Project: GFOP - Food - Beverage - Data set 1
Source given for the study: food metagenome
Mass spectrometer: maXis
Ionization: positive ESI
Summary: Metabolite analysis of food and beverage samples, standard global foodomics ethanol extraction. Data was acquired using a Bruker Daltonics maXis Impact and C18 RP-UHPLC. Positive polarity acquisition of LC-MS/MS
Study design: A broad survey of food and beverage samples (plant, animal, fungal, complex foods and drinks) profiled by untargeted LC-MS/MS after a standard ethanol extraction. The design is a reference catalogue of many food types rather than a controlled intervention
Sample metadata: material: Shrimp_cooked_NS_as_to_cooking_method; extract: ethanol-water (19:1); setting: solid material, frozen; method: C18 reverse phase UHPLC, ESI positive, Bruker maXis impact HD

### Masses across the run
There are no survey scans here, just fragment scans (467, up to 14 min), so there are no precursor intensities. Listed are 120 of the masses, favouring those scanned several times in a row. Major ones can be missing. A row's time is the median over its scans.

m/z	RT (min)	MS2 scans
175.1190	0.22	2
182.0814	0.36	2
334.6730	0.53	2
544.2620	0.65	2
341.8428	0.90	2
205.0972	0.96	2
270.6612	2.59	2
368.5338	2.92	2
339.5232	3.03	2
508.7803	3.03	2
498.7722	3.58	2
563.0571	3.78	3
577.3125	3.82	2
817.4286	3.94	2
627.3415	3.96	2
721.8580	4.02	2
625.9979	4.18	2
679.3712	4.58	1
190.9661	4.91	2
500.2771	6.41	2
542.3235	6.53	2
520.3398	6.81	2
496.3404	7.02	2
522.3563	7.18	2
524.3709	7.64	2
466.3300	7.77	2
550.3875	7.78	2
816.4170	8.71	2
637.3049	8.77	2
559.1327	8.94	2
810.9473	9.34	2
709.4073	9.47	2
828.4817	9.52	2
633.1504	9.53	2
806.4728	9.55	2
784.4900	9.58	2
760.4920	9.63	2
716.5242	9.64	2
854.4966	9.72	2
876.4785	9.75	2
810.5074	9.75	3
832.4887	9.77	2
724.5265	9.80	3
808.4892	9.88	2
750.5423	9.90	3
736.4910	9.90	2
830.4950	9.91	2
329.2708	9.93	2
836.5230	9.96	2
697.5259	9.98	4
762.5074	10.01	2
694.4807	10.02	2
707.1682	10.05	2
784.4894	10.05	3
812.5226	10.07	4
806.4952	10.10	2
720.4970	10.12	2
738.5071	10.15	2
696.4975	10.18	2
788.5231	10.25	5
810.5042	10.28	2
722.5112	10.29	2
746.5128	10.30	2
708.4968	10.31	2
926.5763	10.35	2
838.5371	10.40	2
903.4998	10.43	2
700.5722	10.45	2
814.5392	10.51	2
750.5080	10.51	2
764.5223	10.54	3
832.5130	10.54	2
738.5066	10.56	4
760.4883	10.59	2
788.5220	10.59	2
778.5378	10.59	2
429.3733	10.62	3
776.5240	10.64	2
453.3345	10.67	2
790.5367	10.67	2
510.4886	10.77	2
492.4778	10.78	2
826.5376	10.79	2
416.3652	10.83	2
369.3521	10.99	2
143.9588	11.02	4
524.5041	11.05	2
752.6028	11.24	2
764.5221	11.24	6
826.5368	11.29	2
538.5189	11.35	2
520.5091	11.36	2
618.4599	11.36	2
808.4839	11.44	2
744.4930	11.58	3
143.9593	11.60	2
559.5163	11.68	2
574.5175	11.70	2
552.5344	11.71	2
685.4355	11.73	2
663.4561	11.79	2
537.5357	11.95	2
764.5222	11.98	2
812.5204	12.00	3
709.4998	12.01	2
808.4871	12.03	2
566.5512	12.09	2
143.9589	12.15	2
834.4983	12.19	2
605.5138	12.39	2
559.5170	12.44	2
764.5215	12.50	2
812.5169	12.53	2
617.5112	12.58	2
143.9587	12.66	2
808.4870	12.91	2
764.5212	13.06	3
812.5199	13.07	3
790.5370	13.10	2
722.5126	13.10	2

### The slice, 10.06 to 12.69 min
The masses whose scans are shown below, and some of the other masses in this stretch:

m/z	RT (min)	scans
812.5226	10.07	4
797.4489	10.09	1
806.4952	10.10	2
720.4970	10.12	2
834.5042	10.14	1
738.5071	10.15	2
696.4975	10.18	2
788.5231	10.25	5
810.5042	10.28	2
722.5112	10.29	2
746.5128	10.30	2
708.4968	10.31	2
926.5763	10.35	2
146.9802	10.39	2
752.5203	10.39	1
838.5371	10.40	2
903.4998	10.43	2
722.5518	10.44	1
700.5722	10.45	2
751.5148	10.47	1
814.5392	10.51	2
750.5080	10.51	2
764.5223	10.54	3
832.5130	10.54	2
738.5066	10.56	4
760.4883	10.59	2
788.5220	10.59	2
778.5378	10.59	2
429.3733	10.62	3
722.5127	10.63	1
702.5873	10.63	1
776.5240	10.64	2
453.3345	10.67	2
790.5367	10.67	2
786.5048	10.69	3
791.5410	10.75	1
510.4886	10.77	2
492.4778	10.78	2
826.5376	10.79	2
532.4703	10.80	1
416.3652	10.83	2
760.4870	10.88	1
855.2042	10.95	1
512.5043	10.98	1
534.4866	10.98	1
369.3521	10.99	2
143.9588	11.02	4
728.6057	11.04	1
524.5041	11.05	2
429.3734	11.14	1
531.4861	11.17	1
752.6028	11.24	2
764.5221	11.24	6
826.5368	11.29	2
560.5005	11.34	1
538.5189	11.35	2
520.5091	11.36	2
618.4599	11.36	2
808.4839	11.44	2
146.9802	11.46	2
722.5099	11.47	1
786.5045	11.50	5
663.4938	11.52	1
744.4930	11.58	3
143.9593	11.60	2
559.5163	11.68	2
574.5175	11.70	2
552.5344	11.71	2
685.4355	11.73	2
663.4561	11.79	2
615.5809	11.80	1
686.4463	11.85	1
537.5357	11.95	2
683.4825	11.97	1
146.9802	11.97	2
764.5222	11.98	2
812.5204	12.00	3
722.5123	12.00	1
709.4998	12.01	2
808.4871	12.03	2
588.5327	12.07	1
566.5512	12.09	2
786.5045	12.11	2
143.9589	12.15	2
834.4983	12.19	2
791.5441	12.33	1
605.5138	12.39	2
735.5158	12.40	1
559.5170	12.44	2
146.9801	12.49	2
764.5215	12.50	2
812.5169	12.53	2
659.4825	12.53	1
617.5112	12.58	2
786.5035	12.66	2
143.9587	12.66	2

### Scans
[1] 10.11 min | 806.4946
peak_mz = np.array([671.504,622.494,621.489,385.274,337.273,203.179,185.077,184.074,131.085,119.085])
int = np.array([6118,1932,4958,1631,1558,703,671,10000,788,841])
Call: [M+H]+ of PS 38:7, C44H72NO10P (rule-based lipid annotation).
Annotated peaks:
  m/z 119.085 C9H11+
  m/z 131.085 C10H11+
  m/z 203.179 C15H23+
  m/z 337.273 C21H37O3+

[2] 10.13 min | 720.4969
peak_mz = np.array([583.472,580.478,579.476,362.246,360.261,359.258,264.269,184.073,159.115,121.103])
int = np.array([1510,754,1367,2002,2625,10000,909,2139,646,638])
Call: Composition C41H71NO7P+; not identified further. Class: Glycerophospholipids.
Annotated peaks:
  m/z 184.073 C5H15NO4P+
  m/z 264.269 C18H34N+
  m/z 359.258 C23H35O3+
  m/z 362.246 C18H37NO4P+

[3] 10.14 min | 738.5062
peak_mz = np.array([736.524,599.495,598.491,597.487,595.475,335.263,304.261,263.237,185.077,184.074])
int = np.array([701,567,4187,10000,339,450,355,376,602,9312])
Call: Composition C41H73NO8P+; not identified further. Class: Glycerophospholipids.
Annotated peaks:
  m/z 184.074 C5H15NO4P+

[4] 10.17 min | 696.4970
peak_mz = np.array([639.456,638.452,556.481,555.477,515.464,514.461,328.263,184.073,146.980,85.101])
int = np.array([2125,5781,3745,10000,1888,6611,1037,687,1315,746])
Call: Composition C39H71NO7P+; not identified further. Class: Glycerophospholipids.
Annotated peaks:
  m/z 85.101 C6H13+
  m/z 184.073 C5H15NO4P+
  m/z 328.263 C22H34NO+
  m/z 514.461 C34H60NO2+
  m/z 555.477 C37H63O3+

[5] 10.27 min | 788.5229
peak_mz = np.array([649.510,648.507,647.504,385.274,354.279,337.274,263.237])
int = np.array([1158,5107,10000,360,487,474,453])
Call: [M+H]+ of PE 40:8, C45H74NO8P (rule-based lipid annotation). Sum composition; the individual chains are not resolved.
Annotated peaks:
  m/z 263.237 C18H31O+
  m/z 337.274 C21H37O3+
  m/z 354.279 C24H36NO+
  m/z 647.504 C43H67O4+

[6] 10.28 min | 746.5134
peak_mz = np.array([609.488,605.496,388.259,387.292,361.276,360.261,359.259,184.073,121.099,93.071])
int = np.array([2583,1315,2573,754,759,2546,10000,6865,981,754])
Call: Composition C43H73NO7P+; not identified further. Class: Glycerophospholipids.
Annotated peaks:
  m/z 93.071 C7H9+
  m/z 359.259 C23H35O3+
  m/z 605.496 C41H65O3+

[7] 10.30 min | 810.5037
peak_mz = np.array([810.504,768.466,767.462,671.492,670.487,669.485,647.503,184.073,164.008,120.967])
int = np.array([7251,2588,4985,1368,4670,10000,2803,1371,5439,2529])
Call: Comes out with scan 5, and together they fit one molecule, C45H74NO8P, as [M+H]+ there and [M+Na]+ here. That would make the ion C45H74NNaO8P+.

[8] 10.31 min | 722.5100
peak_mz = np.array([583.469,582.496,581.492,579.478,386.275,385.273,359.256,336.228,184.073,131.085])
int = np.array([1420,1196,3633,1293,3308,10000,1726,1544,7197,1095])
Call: Composition C41H73NO7P+; not identified further. Class: Glycerophospholipids.
Annotated peaks:
  m/z 184.073 C5H15NO4P+
  m/z 583.469 C31H68O7P+

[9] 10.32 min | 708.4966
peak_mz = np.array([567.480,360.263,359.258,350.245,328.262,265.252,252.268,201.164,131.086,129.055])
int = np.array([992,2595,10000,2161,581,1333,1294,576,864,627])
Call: Best ion formula, uncertain: C40H71NO7P+.
Annotated peaks:
  m/z 129.055 C6H9O3+
  m/z 131.086 C10H11+
  m/z 201.164 C15H21+
  m/z 265.252 C18H33O+
  m/z 350.245 C17H37NO4P+
  m/z 359.258 C23H35O3+
  m/z 567.480 C38H63O3+

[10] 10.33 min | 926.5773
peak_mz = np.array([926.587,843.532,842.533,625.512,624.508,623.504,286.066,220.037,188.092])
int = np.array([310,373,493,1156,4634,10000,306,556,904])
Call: Tentatively CCC=CCC=CCC=CCC=CCC=CCC=CCCC(=O)OC(COC(=O)CCCCCCCCCCCCCCC)COP(=O)(O)OCCNCC1(O)OCC(O)C(O)C1O or a related isomer (C49H84NO13P, [M+H]+). Class: Glycerophospholipids.
Annotated peaks:
  m/z 188.092 C8H14NO4+
  m/z 220.037 C7H11NO5P+
  m/z 842.533 C48H77NO9P+
  m/z 926.587 C49H85NO13P+ precursor

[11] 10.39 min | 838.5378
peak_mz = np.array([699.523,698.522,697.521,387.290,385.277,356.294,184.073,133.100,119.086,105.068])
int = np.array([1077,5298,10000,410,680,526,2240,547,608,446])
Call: Composition C49H77NO8P+; not identified further. Class: Glycerophospholipids.
Annotated peaks:
  m/z 119.086 C9H11+
  m/z 184.073 C5H15NO4P+
  m/z 356.294 C24H38NO+
  m/z 387.290 C25H39O3+
  m/z 697.521 C47H69O4+

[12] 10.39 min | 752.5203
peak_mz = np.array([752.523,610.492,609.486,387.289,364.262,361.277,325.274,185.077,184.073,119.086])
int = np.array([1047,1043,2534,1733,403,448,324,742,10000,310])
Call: [M+H]+ of PC 34:5, C42H74NO8P (rule-based lipid annotation). Sum composition; the individual chains are not resolved.
Annotated peaks:
  m/z 184.073 C5H15NO4P+
  m/z 364.262 C18H39NO4P+
  m/z 387.289 C25H39O3+
  m/z 609.486 C33H70O7P+
  m/z 752.523 C42H75NO8P+ precursor

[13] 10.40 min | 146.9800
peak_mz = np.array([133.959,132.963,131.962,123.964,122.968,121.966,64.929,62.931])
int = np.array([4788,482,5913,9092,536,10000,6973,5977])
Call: Likely inorganic or metal-containing ion.

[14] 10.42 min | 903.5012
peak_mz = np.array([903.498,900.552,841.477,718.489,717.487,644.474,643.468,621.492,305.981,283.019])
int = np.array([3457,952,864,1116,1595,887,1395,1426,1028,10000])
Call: Lipid PI 38:7 (C47H77O13P, [M+Na]+); chains and positions are not fixed.
Annotated peaks:
  m/z 283.019 C6H13NaO9P+
  m/z 621.492 C41H65O4+
  m/z 643.468 C34H69NaO7P+
  m/z 903.498 C47H77NaO13P+ precursor

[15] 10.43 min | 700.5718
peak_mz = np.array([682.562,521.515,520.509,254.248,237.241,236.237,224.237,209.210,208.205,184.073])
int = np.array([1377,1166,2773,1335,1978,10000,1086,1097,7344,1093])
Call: Likely the lipid HexCer 34:1;O2 (C40H77NO8, [M+H]+).
Annotated peaks:
  m/z 224.237 C15H30N+
  m/z 236.237 C16H30N+
  m/z 254.248 C16H32NO+
  m/z 520.509 C34H66NO2+
  m/z 682.562 C40H76NO7+ (loss of H2O)

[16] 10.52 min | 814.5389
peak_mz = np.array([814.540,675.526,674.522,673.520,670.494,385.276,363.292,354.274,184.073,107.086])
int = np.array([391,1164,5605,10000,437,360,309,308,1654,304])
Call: Composition C47H77NO8P+; not identified further. Class: Glycerophospholipids.
Annotated peaks:
  m/z 184.073 C5H15NO4P+
  m/z 673.520 C45H69O4+
  m/z 814.540 C47H77NO8P+ precursor

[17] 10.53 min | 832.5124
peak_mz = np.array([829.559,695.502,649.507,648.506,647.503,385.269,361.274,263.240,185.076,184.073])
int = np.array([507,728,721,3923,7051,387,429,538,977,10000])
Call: Level 3: PS 40:8 | C46H74NO10P | [M+H]+. Sum composition; the individual chains are not resolved.
Annotated peaks:
  m/z 361.274 C23H37O3+
  m/z 695.502 C40H72O7P+

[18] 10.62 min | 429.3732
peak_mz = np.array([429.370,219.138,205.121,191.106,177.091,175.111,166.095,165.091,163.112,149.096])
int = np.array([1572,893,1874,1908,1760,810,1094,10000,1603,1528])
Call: Ion C29H49O2+, likely [M+H]+ of C29H48O2; structure open. Class: Prenol lipids.
Annotated peaks:
  m/z 149.096 C10H13O+
  m/z 163.112 C11H15O+
  m/z 165.091 C10H13O2+
  m/z 175.111 C12H15O+
  m/z 177.091 C11H13O2+
  m/z 219.138 C14H19O2+
  m/z 429.370 C29H49O2+ precursor

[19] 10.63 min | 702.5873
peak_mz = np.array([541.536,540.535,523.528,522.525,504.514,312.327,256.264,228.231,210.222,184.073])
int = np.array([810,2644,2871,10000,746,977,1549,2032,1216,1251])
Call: Ion C40H80NO8+, likely [M+H]+ of C40H79NO8; structure open. Class: Sphingolipids.
Annotated peaks:
  m/z 210.222 C14H28N+
  m/z 256.264 C16H34NO+
  m/z 312.327 C20H42NO+
  m/z 504.514 C34H66NO+
  m/z 522.525 C34H68NO2+
  m/z 540.535 C34H70NO3+

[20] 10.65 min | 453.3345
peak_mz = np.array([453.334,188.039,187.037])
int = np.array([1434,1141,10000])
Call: Best ion formula, uncertain: C28H46NaO3+.
Chance of each structure for C28H46O3 [M+Na]+:
  Cc1c(O)cc2c(c1C=O)OC(C)(CCCC(C)CCCC(C)CCCC(C)C)CC2 11%
  Cc1cc(O)c(C=O)c2c1OC(C)(CCCC(C)CCCC(C)CCCC(C)C)CC2 10%
  CC(=O)c1c(O)ccc2c1OC(C)(CCCC(C)CCCC(C)CCCC(C)C)CC2 6%
  CC(=O)c1cc2c(cc1O)OC(C)(CCCC(C)CCCC(C)CCCC(C)C)CC2 4%
  something else 69%
Annotated peaks:
  m/z 187.037 C9H8NaO3+
  m/z 453.334 C28H46NaO3+ precursor

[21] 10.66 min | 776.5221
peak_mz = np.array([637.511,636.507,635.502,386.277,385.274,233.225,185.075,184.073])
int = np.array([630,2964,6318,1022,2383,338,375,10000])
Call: Composition C44H75NO8P+; not identified further. Class: Glycerophospholipids.
Annotated peaks:
  m/z 184.073 C5H15NO4P+
  m/z 385.274 C25H37O3+

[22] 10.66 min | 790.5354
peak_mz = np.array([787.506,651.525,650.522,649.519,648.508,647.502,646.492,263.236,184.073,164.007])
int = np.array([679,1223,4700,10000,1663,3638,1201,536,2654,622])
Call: Composition C45H77NO8P+; not identified further.

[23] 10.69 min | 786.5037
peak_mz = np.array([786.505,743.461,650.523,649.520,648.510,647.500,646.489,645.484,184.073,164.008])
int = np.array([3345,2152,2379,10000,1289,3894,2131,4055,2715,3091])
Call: Best ion formula, uncertain: C43H74NNaO8P+. Class: Glycerophospholipids.
Annotated peaks:
  m/z 164.008 C2H8NNaO4P+
  m/z 649.520 C41H70NaO4+
  m/z 743.461 C41H69NaO8P+ (loss of C2H5N)
  m/z 786.505 C43H74NNaO8P+ precursor

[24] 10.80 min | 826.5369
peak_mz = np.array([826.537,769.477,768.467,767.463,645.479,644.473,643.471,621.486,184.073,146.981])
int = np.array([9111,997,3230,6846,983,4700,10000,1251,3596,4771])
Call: Ion C46H78NNaO8P+, likely [M+Na]+ of C46H78NO8P; structure open. Class: Glycerophospholipids.
Annotated peaks:
  m/z 146.981 C2H5NaO4P+
  m/z 767.463 C43H69NaO8P+ (loss of C3H9N)
  m/z 769.477 C43H71NaO8P+ (loss of C3H7N)
  m/z 826.537 C46H78NNaO8P+ precursor

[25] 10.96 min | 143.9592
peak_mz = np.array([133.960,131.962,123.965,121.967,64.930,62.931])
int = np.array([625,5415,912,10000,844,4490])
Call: Likely inorganic or metal-containing ion.

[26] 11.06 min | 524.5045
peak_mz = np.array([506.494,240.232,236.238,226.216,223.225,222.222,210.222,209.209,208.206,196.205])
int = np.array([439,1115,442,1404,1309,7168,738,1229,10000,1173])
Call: Ion C33H66NO3+, likely [M+H]+ of C33H65NO3; structure open. Class: Sphingolipids.
Annotated peaks:
  m/z 208.206 C14H26N+
  m/z 210.222 C14H28N+
  m/z 222.222 C15H28N+
  m/z 236.238 C16H30N+
  m/z 240.232 C15H30NO+
  m/z 506.494 C33H64NO2+ (loss of H2O)

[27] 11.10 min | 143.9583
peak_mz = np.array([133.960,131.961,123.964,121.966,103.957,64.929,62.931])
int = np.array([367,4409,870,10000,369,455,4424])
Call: Likely inorganic or metal-containing ion.

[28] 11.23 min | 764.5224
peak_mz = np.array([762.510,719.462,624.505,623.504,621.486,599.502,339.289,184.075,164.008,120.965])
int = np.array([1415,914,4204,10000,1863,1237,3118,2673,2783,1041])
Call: Best ion formula, uncertain: C43H75NO8P+.
Annotated peaks:
  m/z 339.289 C21H39O3+
  m/z 599.502 C39H67O4+
  m/z 623.504 C41H67O4+

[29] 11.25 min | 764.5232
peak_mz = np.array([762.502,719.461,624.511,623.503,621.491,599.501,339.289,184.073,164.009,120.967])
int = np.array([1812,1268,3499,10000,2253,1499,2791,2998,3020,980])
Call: Best ion formula, uncertain: C43H75NO8P+.

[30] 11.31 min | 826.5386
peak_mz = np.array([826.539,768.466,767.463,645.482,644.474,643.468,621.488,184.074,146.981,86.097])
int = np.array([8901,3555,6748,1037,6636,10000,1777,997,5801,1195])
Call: Ion C46H78NNaO8P+, likely [M+Na]+ of C46H78NO8P; structure open. Class: Glycerophospholipids.
Annotated peaks:
  m/z 86.097 C5H12N+
  m/z 767.463 C43H69NaO8P+ (loss of C3H9N)
  m/z 826.539 C46H78NNaO8P+ precursor

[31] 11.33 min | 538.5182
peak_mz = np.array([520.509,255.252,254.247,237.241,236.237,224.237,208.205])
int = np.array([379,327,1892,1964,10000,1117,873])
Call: Tentatively the lipid Cer 34:1;O2 (C34H67NO3, [M+H]+).
Annotated peaks:
  m/z 208.205 C14H26N+
  m/z 224.237 C15H30N+
  m/z 236.237 C16H30N+

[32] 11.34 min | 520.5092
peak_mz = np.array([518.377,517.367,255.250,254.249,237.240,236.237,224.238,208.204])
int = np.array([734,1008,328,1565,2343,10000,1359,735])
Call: Comes out with scan 31, and together they fit one molecule, C34H67NO3, as [M+H]+ there and [M+H-H2O]+ here. Tentatively the lipid Cer 34:1;O2 (C34H67NO3, [M+H-H2O]+).
Annotated peaks:
  m/z 224.238 C15H30N+
  m/z 236.237 C16H30N+
  m/z 254.249 C16H32NO+

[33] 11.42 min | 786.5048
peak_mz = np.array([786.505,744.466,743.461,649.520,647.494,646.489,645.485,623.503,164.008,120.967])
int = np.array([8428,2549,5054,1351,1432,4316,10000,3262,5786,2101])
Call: Composition C43H74NNaO8P+; not identified further.

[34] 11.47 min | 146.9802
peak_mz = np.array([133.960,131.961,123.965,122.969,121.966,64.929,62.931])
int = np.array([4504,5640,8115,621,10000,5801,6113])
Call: Likely inorganic or metal-containing ion.

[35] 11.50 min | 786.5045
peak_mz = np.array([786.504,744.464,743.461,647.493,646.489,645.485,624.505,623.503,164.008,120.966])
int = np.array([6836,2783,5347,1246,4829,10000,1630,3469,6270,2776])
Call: Composition C43H74NNaO8P+; not identified further.

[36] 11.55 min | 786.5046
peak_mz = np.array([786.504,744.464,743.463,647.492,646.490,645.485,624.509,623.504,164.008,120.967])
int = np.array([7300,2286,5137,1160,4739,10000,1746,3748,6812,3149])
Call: Composition C43H74NNaO8P+; not identified further.

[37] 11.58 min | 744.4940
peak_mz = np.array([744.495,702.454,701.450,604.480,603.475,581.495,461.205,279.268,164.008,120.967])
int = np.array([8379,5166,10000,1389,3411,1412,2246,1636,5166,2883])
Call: Ion C41H72NNaO7P+, likely [M+Na]+ of C41H72NO7P; structure open. Class: Glycerophospholipids.
Annotated peaks:
  m/z 164.008 C6H5NaO4+•
  m/z 279.268 C17H36NaO+
  m/z 461.205 C23H35NaO6P+
  m/z 581.495 C39H65O3+
  m/z 603.475 C39H64NaO3+
  m/z 701.450 C39H67NaO7P+ (loss of C2H5N)
  m/z 744.495 C41H72NNaO7P+ precursor

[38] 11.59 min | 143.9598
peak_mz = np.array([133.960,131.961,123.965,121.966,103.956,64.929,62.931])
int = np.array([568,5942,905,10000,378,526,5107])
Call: Likely inorganic or metal-containing ion.

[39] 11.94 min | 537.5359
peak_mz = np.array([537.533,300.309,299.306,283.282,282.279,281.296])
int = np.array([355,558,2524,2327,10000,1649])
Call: Tentatively N-[2-(hexadecanoylamino)ethyl]hexadecanamide, CCCCCCCCCCCCCCCC(=O)NCCNC(=O)CCCCCCCCCCCCCCC or a related isomer (C34H68N2O2, [M+H]+). Class: Fatty Acyls.
Annotated peaks:
  m/z 281.296 C18H37N2+
  m/z 282.279 C18H36NO+
  m/z 299.306 C18H39N2O+
  m/z 537.533 C34H69N2O2+ precursor

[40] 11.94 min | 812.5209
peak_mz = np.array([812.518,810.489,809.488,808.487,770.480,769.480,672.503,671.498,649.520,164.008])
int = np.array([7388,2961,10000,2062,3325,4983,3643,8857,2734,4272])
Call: Composition C45H76NNaO8P+; not identified further.

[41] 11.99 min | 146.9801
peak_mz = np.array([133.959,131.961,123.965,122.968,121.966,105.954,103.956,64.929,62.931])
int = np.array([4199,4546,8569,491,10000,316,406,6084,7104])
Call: Likely inorganic or metal-containing ion.

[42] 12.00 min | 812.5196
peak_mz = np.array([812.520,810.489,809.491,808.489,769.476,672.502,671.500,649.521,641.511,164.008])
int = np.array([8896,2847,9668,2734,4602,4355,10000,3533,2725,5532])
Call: Composition C45H76NNaO8P+; not identified further.

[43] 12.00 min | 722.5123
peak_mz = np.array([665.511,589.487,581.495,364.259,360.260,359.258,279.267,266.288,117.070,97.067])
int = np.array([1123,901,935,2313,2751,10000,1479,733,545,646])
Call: Composition C41H73NO7P+; not identified further. Class: Glycerophospholipids.
Annotated peaks:
  m/z 117.070 C9H9+
  m/z 359.258 C23H35O3+
  m/z 581.495 C39H65O3+

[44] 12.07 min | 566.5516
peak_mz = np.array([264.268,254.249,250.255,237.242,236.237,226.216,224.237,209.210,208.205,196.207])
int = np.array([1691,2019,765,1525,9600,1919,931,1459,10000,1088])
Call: Composition C36H72NO3+; not identified further.

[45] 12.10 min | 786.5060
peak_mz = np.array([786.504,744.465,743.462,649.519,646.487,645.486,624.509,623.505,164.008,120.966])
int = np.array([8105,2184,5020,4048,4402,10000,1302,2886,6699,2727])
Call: Tentatively the lipid PE 38:6 (C43H74NO8P, [M+Na]+).
Annotated peaks:
  m/z 164.008 C2H8NNaO4P+
  m/z 645.486 C41H66NaO4+
  m/z 649.519 C41H70NaO4+
  m/z 743.462 C41H69NaO8P+ (loss of C2H5N)
  m/z 786.504 C43H74NNaO8P+ precursor

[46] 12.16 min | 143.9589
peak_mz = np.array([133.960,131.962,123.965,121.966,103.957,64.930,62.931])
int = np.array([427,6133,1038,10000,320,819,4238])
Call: Likely inorganic or metal-containing ion.

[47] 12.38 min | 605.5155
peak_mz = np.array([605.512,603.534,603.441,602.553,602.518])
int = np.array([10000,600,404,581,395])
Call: Likely inorganic or metal-containing ion.

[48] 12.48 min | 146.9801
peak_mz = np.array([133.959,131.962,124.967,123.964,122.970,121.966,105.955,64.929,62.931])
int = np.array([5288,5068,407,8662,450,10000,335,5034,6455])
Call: Likely inorganic or metal-containing ion.

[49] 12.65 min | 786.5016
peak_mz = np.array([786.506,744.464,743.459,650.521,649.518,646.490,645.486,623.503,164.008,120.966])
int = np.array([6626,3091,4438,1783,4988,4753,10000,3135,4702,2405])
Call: Tentatively the lipid PE 38:6 (C43H74NO8P, [M+Na]+).
Annotated peaks:
  m/z 164.008 C2H8NNaO4P+
  m/z 645.486 C41H66NaO4+
  m/z 649.518 C41H70NaO4+
  m/z 786.506 C43H74NNaO8P+ precursor

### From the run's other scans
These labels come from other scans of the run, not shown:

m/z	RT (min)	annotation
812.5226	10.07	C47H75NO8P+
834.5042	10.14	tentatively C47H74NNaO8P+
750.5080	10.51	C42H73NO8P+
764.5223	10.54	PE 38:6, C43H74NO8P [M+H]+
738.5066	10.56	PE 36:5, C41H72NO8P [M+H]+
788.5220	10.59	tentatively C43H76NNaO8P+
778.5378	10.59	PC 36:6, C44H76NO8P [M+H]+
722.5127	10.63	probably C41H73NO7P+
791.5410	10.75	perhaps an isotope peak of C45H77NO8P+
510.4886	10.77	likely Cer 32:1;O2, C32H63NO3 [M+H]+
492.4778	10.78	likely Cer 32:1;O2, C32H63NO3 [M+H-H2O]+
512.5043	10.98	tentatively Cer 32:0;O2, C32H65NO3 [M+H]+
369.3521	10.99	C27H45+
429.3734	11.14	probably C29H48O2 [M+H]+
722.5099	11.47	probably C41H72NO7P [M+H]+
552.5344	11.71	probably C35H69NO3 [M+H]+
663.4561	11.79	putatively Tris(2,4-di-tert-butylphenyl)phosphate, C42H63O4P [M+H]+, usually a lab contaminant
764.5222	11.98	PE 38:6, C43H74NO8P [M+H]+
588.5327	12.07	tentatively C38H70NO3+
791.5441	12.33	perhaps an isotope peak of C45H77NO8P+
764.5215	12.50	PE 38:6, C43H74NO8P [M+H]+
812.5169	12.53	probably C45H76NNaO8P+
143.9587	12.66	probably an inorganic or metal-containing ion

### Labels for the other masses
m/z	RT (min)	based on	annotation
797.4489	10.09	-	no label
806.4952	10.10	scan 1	PS 38:7, C44H72NO10P [M+H]+
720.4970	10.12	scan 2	C41H71NO7P+
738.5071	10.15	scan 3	C41H73NO8P+
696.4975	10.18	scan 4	C39H71NO7P+
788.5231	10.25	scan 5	PE 40:8, C45H74NO8P [M+H]+
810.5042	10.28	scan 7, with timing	probably [M+Na]+ of the molecule that gives 788.5231 (PE 40:8)
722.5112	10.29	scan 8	C41H73NO7P+
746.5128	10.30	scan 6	C43H73NO7P+
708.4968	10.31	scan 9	tentatively C40H71NO7P+
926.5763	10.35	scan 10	tentatively CCC=CCC=CCC=CCC=CCC=CCC=CCCC(=O)OC(COC(=O)CCCCCCCCCCCCCCC)COP(=O)(O)OCCNCC1(O)OCC(O)C(O)C1O or an isomer, C49H84NO13P [M+H]+
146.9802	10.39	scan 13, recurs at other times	probably an inorganic or metal-containing ion (perhaps background, or a peak's tail)
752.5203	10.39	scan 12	PC 34:5, C42H74NO8P [M+H]+
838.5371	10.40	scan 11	C49H77NO8P+
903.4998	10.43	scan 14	PI 38:7, C47H77O13P [M+Na]+
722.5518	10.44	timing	probably [M+Na]+ of the molecule that gives 700.5722 (likely HexCer 34:1;O2)
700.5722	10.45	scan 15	likely HexCer 34:1;O2, C40H77NO8 [M+H]+
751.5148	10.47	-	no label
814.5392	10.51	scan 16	C47H77NO8P+
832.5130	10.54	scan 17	PS 40:8, C46H74NO10P [M+H]+
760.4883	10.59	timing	probably [M+Na]+ of the molecule that gives 738.5066 (PE 36:5)
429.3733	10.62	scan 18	probably C29H48O2 [M+H]+
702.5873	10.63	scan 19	probably C40H79NO8 [M+H]+
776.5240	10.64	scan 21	C44H75NO8P+
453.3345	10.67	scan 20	tentatively C28H46NaO3+
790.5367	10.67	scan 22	probably C45H77NO8P+
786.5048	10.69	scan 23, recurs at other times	tentatively C43H74NNaO8P+ (perhaps background, or a peak's tail)
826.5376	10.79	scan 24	probably C46H78NO8P [M+Na]+
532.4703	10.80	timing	probably [M+Na]+ of the molecule that gives 510.4886 (likely Cer 32:1;O2)
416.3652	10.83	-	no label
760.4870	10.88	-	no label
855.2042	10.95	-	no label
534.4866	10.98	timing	probably [M+Na]+ of the molecule that gives 512.5043 (tentatively Cer 32:0;O2)
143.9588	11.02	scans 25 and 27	probably an inorganic or metal-containing ion
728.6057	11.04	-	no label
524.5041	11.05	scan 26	probably C33H65NO3 [M+H]+
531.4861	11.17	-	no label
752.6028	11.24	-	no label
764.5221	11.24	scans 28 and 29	tentatively C43H75NO8P+
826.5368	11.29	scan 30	probably C46H78NO8P [M+Na]+
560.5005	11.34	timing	probably [M+Na]+ of the molecule that gives 538.5189 (tentatively Cer 34:1;O2)
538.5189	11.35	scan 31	tentatively Cer 34:1;O2, C34H67NO3 [M+H]+
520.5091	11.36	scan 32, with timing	probably [M+H-H2O]+ of the molecule that gives 538.5189 (tentatively Cer 34:1;O2)
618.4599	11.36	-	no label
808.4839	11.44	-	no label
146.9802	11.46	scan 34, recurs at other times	probably an inorganic or metal-containing ion (perhaps background, or a peak's tail)
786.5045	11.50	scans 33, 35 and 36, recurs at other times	probably C43H74NNaO8P+ (perhaps background, or a peak's tail)
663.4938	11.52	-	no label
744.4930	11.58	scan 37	probably C41H72NO7P [M+Na]+
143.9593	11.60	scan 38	probably an inorganic or metal-containing ion
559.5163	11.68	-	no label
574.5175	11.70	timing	probably [M+Na]+ of the molecule that gives 552.5344 (C35H69NO3)
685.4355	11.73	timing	probably [M+Na]+ of the molecule that gives 663.4561 (putatively Tris(2,4-di-tert-butylphenyl)phosphate), usually a lab contaminant
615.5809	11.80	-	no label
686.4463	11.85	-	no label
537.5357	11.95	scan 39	tentatively N-[2-(hexadecanoylamino)ethyl]hexadecanamide or an isomer, C34H68N2O2 [M+H]+, usually a lab contaminant
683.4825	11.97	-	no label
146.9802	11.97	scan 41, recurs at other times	probably an inorganic or metal-containing ion (perhaps background, or a peak's tail)
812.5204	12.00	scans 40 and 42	probably C45H76NNaO8P+
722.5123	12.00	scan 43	C41H73NO7P+
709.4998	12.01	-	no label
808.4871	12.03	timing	probably [M+2Na-H]+ of the molecule that gives 764.5222 (PE 38:6)
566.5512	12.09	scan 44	probably C36H72NO3+
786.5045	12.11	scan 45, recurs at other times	tentatively PE 38:6, C43H74NO8P [M+Na]+ (perhaps background, or a peak's tail)
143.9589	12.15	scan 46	probably an inorganic or metal-containing ion
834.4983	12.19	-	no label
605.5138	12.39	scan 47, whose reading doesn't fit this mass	no label
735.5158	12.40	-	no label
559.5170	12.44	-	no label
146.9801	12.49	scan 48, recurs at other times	probably an inorganic or metal-containing ion (perhaps background, or a peak's tail)
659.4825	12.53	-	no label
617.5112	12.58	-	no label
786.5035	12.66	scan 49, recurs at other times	tentatively PE 38:6, C43H74NO8P [M+Na]+ (perhaps background, or a peak's tail)

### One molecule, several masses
- At 10.25 min, 2 masses probably come from one molecule, PE 40:8 (C45H74NO8P): 788.5231 [M+H]+ and 810.5042 [M+Na]+.
- At 10.45 min, 2 masses probably come from one molecule, likely HexCer 34:1;O2 (C40H77NO8): 700.5722 [M+H]+ and 722.5518 [M+Na]+.
- At 10.56 min, 2 masses probably come from one molecule, PE 36:5 (C41H72NO8P): 738.5066 [M+H]+ and 760.4883 [M+Na]+.
- At 10.77 min, 2 masses probably come from one molecule, likely Cer 32:1;O2 (C32H63NO3): 510.4886 [M+H]+ and 532.4703 [M+Na]+.
- At 10.98 min, 2 masses probably come from one molecule, tentatively Cer 32:0;O2 (C32H65NO3): 512.5043 [M+H]+ and 534.4866 [M+Na]+.
- At 11.35 min, 3 masses probably come from one molecule, tentatively Cer 34:1;O2 (C34H67NO3): 538.5189 [M+H]+, 560.5005 [M+Na]+ and 520.5091 [M+H-H2O]+.
- At 11.71 min, 2 masses probably come from one molecule, C35H69NO3: 552.5344 [M+H]+ and 574.5175 [M+Na]+.
- At 11.79 min, 2 masses probably come from one molecule, putatively Tris(2,4-di-tert-butylphenyl)phosphate (C42H63O4P), usually a lab contaminant: 663.4561 [M+H]+ and 685.4355 [M+Na]+.
- At 11.98 min, 2 masses probably come from one molecule, PE 38:6 (C43H74NO8P): 764.5222 [M+H]+ and 808.4871 [M+2Na-H]+.